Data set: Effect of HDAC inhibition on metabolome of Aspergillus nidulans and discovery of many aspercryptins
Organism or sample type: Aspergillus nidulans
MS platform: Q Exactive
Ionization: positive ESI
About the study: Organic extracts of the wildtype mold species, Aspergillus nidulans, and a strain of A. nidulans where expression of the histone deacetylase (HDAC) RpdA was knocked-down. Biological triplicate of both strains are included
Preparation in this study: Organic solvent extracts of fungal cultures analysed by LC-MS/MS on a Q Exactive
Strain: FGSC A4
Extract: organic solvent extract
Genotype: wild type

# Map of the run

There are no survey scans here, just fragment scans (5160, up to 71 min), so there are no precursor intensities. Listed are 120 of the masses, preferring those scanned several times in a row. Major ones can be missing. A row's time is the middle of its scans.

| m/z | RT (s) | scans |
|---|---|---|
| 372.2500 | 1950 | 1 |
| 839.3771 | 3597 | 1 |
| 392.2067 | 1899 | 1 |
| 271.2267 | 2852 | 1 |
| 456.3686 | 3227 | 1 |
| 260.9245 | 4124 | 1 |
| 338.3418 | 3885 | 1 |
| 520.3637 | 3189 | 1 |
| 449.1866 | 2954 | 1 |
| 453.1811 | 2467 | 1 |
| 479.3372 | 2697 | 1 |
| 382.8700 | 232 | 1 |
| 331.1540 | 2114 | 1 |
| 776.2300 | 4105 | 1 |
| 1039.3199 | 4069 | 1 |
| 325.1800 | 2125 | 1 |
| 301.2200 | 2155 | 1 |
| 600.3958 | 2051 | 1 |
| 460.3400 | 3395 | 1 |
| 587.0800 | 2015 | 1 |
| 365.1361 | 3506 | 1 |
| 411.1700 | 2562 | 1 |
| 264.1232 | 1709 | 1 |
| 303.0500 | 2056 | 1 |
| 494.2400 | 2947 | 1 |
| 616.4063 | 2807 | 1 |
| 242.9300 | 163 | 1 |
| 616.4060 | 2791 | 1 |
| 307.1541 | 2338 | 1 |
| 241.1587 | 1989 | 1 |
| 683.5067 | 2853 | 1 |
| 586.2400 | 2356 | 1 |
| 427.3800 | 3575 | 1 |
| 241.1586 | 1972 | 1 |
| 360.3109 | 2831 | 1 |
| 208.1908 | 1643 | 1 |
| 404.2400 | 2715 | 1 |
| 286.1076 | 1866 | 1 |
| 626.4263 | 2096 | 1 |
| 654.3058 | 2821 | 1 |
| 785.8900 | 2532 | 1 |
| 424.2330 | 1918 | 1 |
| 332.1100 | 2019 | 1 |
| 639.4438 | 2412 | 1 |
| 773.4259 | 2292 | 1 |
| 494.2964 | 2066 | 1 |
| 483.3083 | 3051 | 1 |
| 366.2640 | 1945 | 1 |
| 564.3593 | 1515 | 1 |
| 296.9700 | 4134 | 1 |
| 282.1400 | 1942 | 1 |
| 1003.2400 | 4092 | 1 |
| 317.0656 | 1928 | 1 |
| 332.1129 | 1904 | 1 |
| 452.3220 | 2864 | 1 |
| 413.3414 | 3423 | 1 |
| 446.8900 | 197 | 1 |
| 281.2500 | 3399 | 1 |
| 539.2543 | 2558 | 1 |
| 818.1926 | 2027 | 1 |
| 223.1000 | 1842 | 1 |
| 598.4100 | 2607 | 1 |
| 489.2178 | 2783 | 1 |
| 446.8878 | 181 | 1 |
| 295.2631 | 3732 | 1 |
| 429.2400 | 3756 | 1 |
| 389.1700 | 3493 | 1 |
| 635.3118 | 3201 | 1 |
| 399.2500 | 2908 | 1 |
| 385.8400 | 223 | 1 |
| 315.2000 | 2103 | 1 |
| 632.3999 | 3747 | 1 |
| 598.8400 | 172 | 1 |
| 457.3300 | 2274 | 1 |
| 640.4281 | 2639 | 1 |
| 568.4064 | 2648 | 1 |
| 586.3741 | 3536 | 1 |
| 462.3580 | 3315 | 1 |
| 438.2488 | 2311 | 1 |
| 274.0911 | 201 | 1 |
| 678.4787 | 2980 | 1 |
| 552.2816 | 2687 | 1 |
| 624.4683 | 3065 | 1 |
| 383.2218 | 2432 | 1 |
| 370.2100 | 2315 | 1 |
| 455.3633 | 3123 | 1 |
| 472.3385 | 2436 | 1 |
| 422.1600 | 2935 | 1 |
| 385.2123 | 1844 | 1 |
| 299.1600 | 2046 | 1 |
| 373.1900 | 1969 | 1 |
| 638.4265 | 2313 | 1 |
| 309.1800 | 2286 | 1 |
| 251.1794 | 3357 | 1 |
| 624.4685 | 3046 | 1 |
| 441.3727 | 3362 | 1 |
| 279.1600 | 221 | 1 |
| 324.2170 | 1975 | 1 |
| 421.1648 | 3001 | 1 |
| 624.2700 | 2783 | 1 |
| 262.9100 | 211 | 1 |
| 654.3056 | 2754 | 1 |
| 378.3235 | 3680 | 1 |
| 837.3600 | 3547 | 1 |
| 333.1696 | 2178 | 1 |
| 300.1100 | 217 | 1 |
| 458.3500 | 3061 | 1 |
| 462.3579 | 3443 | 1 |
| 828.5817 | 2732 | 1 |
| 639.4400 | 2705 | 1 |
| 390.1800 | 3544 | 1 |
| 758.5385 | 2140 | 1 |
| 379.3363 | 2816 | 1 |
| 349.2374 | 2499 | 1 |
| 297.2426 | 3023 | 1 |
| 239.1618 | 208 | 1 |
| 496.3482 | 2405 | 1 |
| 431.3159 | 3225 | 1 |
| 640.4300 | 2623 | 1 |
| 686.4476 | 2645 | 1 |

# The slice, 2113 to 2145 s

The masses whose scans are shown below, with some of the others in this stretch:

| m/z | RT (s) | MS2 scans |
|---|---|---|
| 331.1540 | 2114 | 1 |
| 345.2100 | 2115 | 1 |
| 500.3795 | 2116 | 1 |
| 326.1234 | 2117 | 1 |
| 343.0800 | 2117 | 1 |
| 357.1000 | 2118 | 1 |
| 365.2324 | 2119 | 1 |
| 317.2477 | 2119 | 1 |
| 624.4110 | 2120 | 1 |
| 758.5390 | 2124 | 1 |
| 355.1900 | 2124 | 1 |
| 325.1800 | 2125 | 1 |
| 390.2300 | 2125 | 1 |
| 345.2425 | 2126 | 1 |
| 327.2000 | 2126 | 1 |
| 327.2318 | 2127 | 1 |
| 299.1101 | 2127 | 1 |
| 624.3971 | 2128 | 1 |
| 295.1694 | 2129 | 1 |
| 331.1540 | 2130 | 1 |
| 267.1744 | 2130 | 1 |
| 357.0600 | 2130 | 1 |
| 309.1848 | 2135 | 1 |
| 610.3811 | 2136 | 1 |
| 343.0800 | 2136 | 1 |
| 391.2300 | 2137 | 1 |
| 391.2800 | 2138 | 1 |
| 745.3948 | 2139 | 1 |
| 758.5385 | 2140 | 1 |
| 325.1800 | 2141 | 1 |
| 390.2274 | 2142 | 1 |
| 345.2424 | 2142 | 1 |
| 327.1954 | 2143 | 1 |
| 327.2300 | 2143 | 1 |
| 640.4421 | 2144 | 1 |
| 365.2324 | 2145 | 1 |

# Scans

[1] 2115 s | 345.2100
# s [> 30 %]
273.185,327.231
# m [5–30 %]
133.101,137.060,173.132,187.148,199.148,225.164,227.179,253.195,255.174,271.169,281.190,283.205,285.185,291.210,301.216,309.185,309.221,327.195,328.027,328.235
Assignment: Likely calcium adduct ion: CaC17H36NOCl+.

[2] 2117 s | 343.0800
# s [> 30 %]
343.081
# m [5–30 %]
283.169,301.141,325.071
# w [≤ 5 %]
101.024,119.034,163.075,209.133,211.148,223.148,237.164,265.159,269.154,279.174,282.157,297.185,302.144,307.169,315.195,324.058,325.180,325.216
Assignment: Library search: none. No confident formula. Losses from the precursor: H2O to 325.071. By mass alone: 101.024 C4H5O3+.

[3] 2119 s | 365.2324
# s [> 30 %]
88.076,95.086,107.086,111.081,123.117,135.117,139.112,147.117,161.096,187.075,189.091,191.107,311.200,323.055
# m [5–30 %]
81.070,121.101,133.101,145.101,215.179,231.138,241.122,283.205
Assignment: C21H33O5+; most likely C21H32O5 as [M+H]+. No structure assigned.
Peak assignments: m/z 311.200 C21H27O2+ loss of 3 H2O; m/z 283.205 C20H27O+; m/z 231.138 C15H19O2+; m/z 215.179 C16H23+; m/z 191.107 C12H15O2+; m/z 189.091 C12H13O2+; m/z 187.075 C12H11O2+; m/z 161.096 C11H13O+; m/z 147.117 C11H15+; m/z 145.101 C11H13+; m/z 139.112 C9H15O+; m/z 135.117 C10H15+; m/z 133.101 C10H13+; m/z 123.117 C9H15+; m/z 121.101 C9H13+; m/z 111.081 C7H11O+; m/z 107.086 C8H11+; m/z 95.086 C7H11+; m/z 81.070 C6H9+

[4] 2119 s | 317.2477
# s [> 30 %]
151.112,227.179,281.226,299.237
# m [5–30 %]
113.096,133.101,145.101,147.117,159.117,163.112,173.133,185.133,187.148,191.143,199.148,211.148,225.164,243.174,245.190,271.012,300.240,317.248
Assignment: C21H33O2+; most likely C21H32O2 as [M+H]+. No structure assigned. Class: Steroids and steroid derivatives.
Peak assignments: m/z 317.248 C21H33O2+ precursor; m/z 299.237 C21H31O+ loss of H2O; m/z 281.226 C21H29+ loss of 2 H2O; m/z 245.190 C17H25O+ loss of C4H8O; m/z 243.174 C17H23O+ loss of C4H10O; m/z 227.179 C17H23+ loss of C4H10O2; m/z 199.148 C15H19+; m/z 191.143 C13H19O+; m/z 187.148 C14H19+; m/z 185.133 C14H17+; m/z 173.133 C13H17+; m/z 163.112 C11H15O+; m/z 159.117 C12H15+; m/z 151.112 C10H15O+; m/z 147.117 C11H15+; m/z 145.101 C11H13+; m/z 133.101 C10H13+; m/z 113.096 C7H13O+
Possible structures for C21H32O2 [M+H]+ (probability): CC1CC2(C)C3=CCC4(C)C(CCC4(C)O)C3CCC2CC1=O 7%; C=CC12CCC(C)(O)CC1=CCC1C2CCC2(C)C(O)CCC12 5%; CCC1CC2C3CC=C4CC(O)CCC4(C)C3CCC2(C)C1=O 5%; none of these 83%

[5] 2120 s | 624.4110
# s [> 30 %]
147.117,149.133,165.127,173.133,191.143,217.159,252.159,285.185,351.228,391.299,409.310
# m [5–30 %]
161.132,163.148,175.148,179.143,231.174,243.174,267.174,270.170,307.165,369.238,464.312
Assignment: Tentative composition C34H58NO9+.
Peak assignments: m/z 285.185 C19H25O2+; m/z 270.170 C14H24NO4+; m/z 267.174 C19H23O+; m/z 252.159 C14H22NO3+; m/z 243.174 C17H23O+; m/z 231.174 C16H23O+; m/z 217.159 C15H21O+; m/z 191.143 C13H19O+; m/z 179.143 C12H19O+; m/z 175.148 C13H19+; m/z 173.133 C13H17+; m/z 165.127 C11H17O+; m/z 163.148 C12H19+; m/z 161.132 C12H17+; m/z 149.133 C11H17+; m/z 147.117 C11H15+

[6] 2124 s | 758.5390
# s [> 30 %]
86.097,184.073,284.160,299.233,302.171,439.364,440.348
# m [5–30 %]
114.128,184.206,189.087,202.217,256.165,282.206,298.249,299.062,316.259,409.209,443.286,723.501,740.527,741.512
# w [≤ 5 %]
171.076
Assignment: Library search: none. No confident formula. By mass alone: 114.128 C7H16N+, 86.097 C5H12N+.

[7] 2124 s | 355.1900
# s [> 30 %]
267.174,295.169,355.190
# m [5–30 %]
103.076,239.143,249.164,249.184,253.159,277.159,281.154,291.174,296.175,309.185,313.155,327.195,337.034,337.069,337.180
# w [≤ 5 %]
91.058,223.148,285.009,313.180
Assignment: Composition C22H27O4+; not identified further.
Peak assignments: m/z 355.190 C22H27O4+ precursor; m/z 337.180 C22H25O3+ loss of H2O; m/z 327.195 C21H27O3+ loss of CO; m/z 313.180 C20H25O3+ loss of C2H2O; m/z 309.185 C21H25O2+ loss of CH2O2; m/z 295.169 C20H23O2+ loss of C2H4O2; m/z 291.174 C21H23O+ loss of CH2O2 + H2O; m/z 281.154 C19H21O2+ loss of C3H6O2; m/z 277.159 C20H21O+ loss of C2H6O3; m/z 267.174 C19H23O+ loss of C3H4O3; m/z 253.159 C18H21O+; m/z 249.164 C19H21+; m/z 239.143 C17H19O+; m/z 223.148 C17H19+; m/z 103.076 C5H11O2+

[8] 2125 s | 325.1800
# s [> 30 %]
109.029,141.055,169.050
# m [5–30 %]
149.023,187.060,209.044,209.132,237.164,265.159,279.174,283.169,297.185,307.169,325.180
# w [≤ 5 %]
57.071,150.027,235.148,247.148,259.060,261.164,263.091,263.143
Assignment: Composition C21H25O3+; not identified further.
Peak assignments: m/z 325.180 C21H25O3+ precursor; m/z 307.169 C21H23O2+ loss of H2O; m/z 297.185 C20H25O2+ loss of CO; m/z 283.169 C19H23O2+ loss of C2H2O; m/z 279.174 C20H23O+ loss of CH2O2; m/z 265.159 C19H21O+ loss of C2H4O2; m/z 237.164 C18H21+ loss of C3H4O3; m/z 209.132 C16H17+; m/z 149.023 C8H5O3+; m/z 141.055 C7H9O3+; m/z 109.029 C6H5O2+

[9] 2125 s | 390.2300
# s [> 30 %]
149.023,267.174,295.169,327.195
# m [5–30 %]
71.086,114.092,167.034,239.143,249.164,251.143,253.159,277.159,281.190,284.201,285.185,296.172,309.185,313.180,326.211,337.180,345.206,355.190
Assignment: C22H32NO5+; most likely C22H28O5 as [M+NH4]+. No structure assigned.
Peak assignments: m/z 355.190 C22H27O4+ loss of H2O + NH3; m/z 345.206 C21H29O4+ loss of CH3NO; m/z 337.180 C22H25O3+ loss of 2 H2O + NH3; m/z 327.195 C21H27O3+ loss of CH5NO2; m/z 326.211 C21H28NO2+ loss of CH2O2 + H2O; m/z 313.180 C20H25O3+ loss of C2H7NO2; m/z 309.185 C21H25O2+; m/z 295.169 C20H23O2+; m/z 285.185 C19H25O2+; m/z 284.201 C19H26NO+; m/z 281.190 C20H25O+; m/z 277.159 C20H21O+; m/z 267.174 C19H23O+; m/z 253.159 C18H21O+; m/z 249.164 C19H21+; m/z 239.143 C17H19O+; m/z 167.034 C8H7O4+; m/z 149.023 C8H5O3+; m/z 71.086 C5H11+

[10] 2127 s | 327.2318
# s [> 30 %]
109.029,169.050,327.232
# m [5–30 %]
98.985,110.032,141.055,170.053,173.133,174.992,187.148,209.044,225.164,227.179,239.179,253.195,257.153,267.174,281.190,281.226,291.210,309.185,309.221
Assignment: Composition C22H31O2+; not identified further. A better scan would help confirm this.
Peak assignments: m/z 327.232 C22H31O2+ precursor; m/z 309.221 C22H29O+ loss of H2O; m/z 291.210 C22H27+ loss of 2 H2O; m/z 281.226 C21H29+ loss of CH2O2; m/z 281.190 C20H25O+ loss of C2H6O; m/z 267.174 C19H23O+ loss of C3H8O; m/z 257.153 C17H21O2+ loss of C5H10; m/z 253.195 C19H25+ loss of C3H6O2; m/z 239.179 C18H23+ loss of C4H8O2; m/z 227.179 C17H23+; m/z 225.164 C17H21+; m/z 187.148 C14H19+; m/z 173.133 C13H17+; m/z 109.029 C6H5O2+

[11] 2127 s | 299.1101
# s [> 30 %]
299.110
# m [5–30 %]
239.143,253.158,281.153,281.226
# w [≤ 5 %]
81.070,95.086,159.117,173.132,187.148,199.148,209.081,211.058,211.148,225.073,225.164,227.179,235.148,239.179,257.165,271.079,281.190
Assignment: Tentative composition C12H20NaO7+. This ion alone may not settle the call.

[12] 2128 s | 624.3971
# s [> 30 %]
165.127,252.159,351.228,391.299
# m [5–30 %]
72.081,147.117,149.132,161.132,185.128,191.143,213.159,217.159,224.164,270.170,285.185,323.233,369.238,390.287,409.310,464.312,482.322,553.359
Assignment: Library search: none. No confident formula. By mass alone: 161.132 C12H17+, 149.132 C11H17+, 147.117 C11H15+, 72.081 C4H10N+.

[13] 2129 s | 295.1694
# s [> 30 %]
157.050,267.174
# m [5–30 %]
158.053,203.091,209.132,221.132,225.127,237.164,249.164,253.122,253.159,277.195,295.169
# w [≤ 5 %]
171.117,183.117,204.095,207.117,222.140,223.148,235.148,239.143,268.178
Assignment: Composition C20H23O2+; not identified further. Much of the strong signal is not assigned to this ion.

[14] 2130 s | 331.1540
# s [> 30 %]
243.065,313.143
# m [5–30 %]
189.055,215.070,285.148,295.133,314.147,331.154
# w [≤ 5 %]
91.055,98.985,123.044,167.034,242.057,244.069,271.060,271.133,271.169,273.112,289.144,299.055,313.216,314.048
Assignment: Composition C19H23O5+; not identified further.
Peak assignments: m/z 331.154 C19H23O5+ precursor; m/z 313.143 C19H21O4+ loss of H2O; m/z 295.133 C19H19O3+ loss of 2 H2O; m/z 285.148 C18H21O3+ loss of CH2O2; m/z 273.112 C16H17O4+ loss of C3H6O; m/z 243.065 C14H11O4+ loss of C5H12O; m/z 215.070 C13H11O3+; m/z 189.055 C11H9O3+; m/z 123.044 C7H7O2+

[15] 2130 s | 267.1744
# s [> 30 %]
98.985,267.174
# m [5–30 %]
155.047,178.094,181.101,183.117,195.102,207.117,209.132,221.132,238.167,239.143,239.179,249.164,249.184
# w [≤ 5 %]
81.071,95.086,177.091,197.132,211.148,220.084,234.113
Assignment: Tentative composition C19H23O+.
Peak assignments: m/z 267.174 C19H23O+ precursor; m/z 249.164 C19H21+ loss of H2O; m/z 239.179 C18H23+ loss of CO; m/z 239.143 C17H19O+ loss of C2H4; m/z 221.132 C17H17+ loss of C2H6O; m/z 211.148 C16H19+ loss of C3H4O; m/z 209.132 C16H17+ loss of C3H6O; m/z 207.117 C16H15+ loss of C3H8O; m/z 197.132 C15H17+ loss of C4H6O; m/z 183.117 C14H15+ loss of C5H8O; m/z 181.101 C14H13+ loss of C5H10O; m/z 95.086 C7H11+; m/z 81.071 C6H9+

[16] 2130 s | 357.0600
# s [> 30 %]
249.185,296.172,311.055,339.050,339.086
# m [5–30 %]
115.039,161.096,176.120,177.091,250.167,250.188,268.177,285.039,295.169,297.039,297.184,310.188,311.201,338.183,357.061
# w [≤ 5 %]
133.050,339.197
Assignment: C18H13O8+; most likely C18H12O8 as [M+H]+. No structure assigned. Much of the strong signal is not assigned to this ion.

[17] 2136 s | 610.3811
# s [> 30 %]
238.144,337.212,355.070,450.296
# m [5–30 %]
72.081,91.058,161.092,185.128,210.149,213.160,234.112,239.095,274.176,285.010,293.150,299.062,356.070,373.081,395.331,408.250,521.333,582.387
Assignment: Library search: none. No confident formula. By mass alone: 161.092 C6H13N2O3+, 72.081 C4H10N+.

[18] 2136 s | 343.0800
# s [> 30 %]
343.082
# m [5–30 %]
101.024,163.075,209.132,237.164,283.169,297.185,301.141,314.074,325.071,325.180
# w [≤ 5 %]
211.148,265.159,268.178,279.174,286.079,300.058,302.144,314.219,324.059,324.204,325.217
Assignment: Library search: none. No confident formula. Losses from the precursor: H2O to 325.071. By mass alone: 101.024 C4H5O3+.

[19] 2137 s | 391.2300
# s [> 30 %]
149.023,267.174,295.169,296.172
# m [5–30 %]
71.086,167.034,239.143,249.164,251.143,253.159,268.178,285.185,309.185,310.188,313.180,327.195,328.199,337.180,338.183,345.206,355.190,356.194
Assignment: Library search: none. Ranked ion formulas (unconfirmed): C23H35O3S+ 0.21. By mass alone: 71.086 C5H11+.

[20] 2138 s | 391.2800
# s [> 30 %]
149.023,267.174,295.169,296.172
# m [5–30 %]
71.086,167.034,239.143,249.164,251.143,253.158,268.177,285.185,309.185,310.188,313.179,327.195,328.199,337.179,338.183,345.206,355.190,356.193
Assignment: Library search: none. No confident formula. By mass alone: 71.086 C5H11+.

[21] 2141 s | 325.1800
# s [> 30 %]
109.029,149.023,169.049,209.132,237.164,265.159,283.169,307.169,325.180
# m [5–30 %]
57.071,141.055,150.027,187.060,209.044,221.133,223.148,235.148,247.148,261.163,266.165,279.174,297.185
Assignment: Composition C21H25O3+; not identified further.
Peak assignments: m/z 325.180 C21H25O3+ precursor; m/z 307.169 C21H23O2+ loss of H2O; m/z 297.185 C20H25O2+ loss of CO; m/z 283.169 C19H23O2+ loss of C2H2O; m/z 279.174 C20H23O+ loss of CH2O2; m/z 265.159 C19H21O+ loss of C2H4O2; m/z 247.148 C19H19+ loss of C2H6O3; m/z 237.164 C18H21+ loss of C3H4O3; m/z 235.148 C18H19+ loss of C3H6O3; m/z 223.148 C17H19+; m/z 221.133 C17H17+; m/z 209.132 C16H17+; m/z 149.023 C8H5O3+; m/z 141.055 C7H9O3+; m/z 109.029 C6H5O2+; m/z 57.071 C4H9+

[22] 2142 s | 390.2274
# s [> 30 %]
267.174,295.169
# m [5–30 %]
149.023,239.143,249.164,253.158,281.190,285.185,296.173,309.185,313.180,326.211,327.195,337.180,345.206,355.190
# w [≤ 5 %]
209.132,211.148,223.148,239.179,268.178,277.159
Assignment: C22H32NO5+; most likely C22H28O5 as [M+NH4]+. No structure assigned.
Peak assignments: m/z 355.190 C22H27O4+ loss of H2O + NH3; m/z 345.206 C21H29O4+ loss of CH3NO; m/z 337.180 C22H25O3+ loss of 2 H2O + NH3; m/z 327.195 C21H27O3+ loss of CH5NO2; m/z 326.211 C21H28NO2+ loss of CH2O2 + H2O; m/z 313.180 C20H25O3+ loss of C2H7NO2; m/z 309.185 C21H25O2+; m/z 295.169 C20H23O2+; m/z 285.185 C19H25O2+; m/z 281.190 C20H25O+; m/z 267.174 C19H23O+; m/z 253.158 C18H21O+; m/z 249.164 C19H21+; m/z 239.143 C17H19O+; m/z 223.148 C17H19+; m/z 211.148 C16H19+; m/z 209.132 C16H17+; m/z 149.023 C8H5O3+

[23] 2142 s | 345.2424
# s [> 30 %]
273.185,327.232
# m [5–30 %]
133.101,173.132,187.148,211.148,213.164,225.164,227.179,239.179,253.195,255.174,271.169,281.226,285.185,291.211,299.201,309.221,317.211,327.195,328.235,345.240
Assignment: Composition C22H33O3+; not identified further. A better scan would help confirm this.
Peak assignments: m/z 345.240 C22H33O3+ precursor; m/z 327.232 C22H31O2+ loss of H2O; m/z 317.211 C20H29O3+ loss of C2H4; m/z 309.221 C22H29O+ loss of 2 H2O; m/z 299.201 C20H27O2+ loss of C2H6O; m/z 291.211 C22H27+ loss of 3 H2O; m/z 285.185 C19H25O2+ loss of C3H8O; m/z 281.226 C21H29+ loss of CH2O2 + H2O; m/z 273.185 C18H25O2+ loss of C4H8O; m/z 271.169 C18H23O2+ loss of C4H10O; m/z 255.174 C18H23O+ loss of C4H10O2; m/z 253.195 C19H25+ loss of C3H8O3; m/z 239.179 C18H23+; m/z 227.179 C17H23+; m/z 225.164 C17H21+; m/z 213.164 C16H21+; m/z 211.148 C16H19+; m/z 187.148 C14H19+; m/z 173.132 C13H17+; m/z 133.101 C10H13+

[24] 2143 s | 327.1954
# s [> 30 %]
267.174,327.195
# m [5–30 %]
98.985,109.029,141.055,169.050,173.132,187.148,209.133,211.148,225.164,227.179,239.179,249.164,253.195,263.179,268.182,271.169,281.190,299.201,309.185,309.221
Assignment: Composition C21H27O3+; not identified further.
Peak assignments: m/z 327.195 C21H27O3+ precursor; m/z 309.185 C21H25O2+ loss of H2O; m/z 299.201 C20H27O2+ loss of CO; m/z 281.190 C20H25O+ loss of CH2O2; m/z 271.169 C18H23O2+ loss of C3H4O; m/z 268.182 C19H24O+•; m/z 267.174 C19H23O+ loss of C2H4O2; m/z 263.179 C20H23+ loss of CH2O2 + H2O; m/z 253.195 C19H25+ loss of C2H2O3; m/z 249.164 C19H21+ loss of C2H6O3; m/z 239.179 C18H23+ loss of C3H4O3; m/z 227.179 C17H23+; m/z 225.164 C17H21+; m/z 211.148 C16H19+; m/z 209.133 C16H17+; m/z 187.148 C14H19+; m/z 173.132 C13H17+; m/z 141.055 C7H9O3+; m/z 109.029 C6H5O2+

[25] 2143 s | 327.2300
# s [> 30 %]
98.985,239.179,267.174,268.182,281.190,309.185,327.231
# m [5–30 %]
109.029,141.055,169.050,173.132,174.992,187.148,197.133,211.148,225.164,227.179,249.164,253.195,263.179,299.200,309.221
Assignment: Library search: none. No confident formula. Losses from the precursor: H2O to 309.221, C2H4 to 299.200, C2H6O to 281.190. By mass alone: 173.132 C13H17+, 109.029 C6H5O2+.

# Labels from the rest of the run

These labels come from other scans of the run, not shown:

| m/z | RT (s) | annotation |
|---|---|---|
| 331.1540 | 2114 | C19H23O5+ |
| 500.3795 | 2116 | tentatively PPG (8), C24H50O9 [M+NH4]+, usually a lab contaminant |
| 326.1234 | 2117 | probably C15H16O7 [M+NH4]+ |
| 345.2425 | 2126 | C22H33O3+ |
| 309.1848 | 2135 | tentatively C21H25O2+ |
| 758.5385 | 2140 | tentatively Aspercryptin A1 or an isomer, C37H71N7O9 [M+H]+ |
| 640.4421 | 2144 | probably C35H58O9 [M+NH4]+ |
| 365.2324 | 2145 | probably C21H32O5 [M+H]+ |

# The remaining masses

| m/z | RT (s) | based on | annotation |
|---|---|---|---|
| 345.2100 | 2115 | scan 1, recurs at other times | probably a calcium adduct ion (perhaps background, or a peak's tail) |
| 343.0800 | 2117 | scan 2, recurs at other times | unassigned (perhaps background, or a peak's tail) |
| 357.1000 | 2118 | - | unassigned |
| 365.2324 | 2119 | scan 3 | probably C21H32O5 [M+H]+ |
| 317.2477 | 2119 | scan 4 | probably C21H32O2 [M+H]+ |
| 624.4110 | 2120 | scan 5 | tentatively C34H58NO9+ |
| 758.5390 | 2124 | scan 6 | unassigned |
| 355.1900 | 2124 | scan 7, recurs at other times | C22H27O4+ (perhaps background, or a peak's tail) |
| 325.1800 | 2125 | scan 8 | C21H25O3+ |
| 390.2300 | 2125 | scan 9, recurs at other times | probably C22H28O5 [M+NH4]+ (perhaps background, or a peak's tail) |
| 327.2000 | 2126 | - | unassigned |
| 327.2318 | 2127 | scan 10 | probably C22H31O2+ |
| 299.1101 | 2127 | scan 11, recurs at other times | tentatively C12H20NaO7+ (perhaps background, or a peak's tail) |
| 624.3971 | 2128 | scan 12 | unassigned |
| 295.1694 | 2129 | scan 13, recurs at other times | probably C20H23O2+ (the spectrum may be mixed) (perhaps background, or a peak's tail) |
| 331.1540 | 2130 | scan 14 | C19H23O5+ |
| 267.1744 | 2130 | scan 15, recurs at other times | tentatively C19H23O+ (perhaps background, or a peak's tail) |
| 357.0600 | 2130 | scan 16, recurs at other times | probably C18H12O8 [M+H]+ (the spectrum may be mixed) (perhaps background, or a peak's tail) |
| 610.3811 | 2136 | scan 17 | unassigned |
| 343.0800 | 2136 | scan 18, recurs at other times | unassigned (perhaps background, or a peak's tail) |
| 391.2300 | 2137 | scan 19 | unassigned |
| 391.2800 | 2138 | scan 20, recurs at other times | unassigned (perhaps background, or a peak's tail) |
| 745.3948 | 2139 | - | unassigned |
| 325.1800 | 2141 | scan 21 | C21H25O3+ |
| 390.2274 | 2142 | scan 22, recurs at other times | probably C22H28O5 [M+NH4]+ (perhaps background, or a peak's tail) |
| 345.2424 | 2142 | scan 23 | probably C22H33O3+ |
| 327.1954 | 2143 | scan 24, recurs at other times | C21H27O3+ (perhaps background, or a peak's tail) |
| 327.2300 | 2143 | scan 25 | unassigned |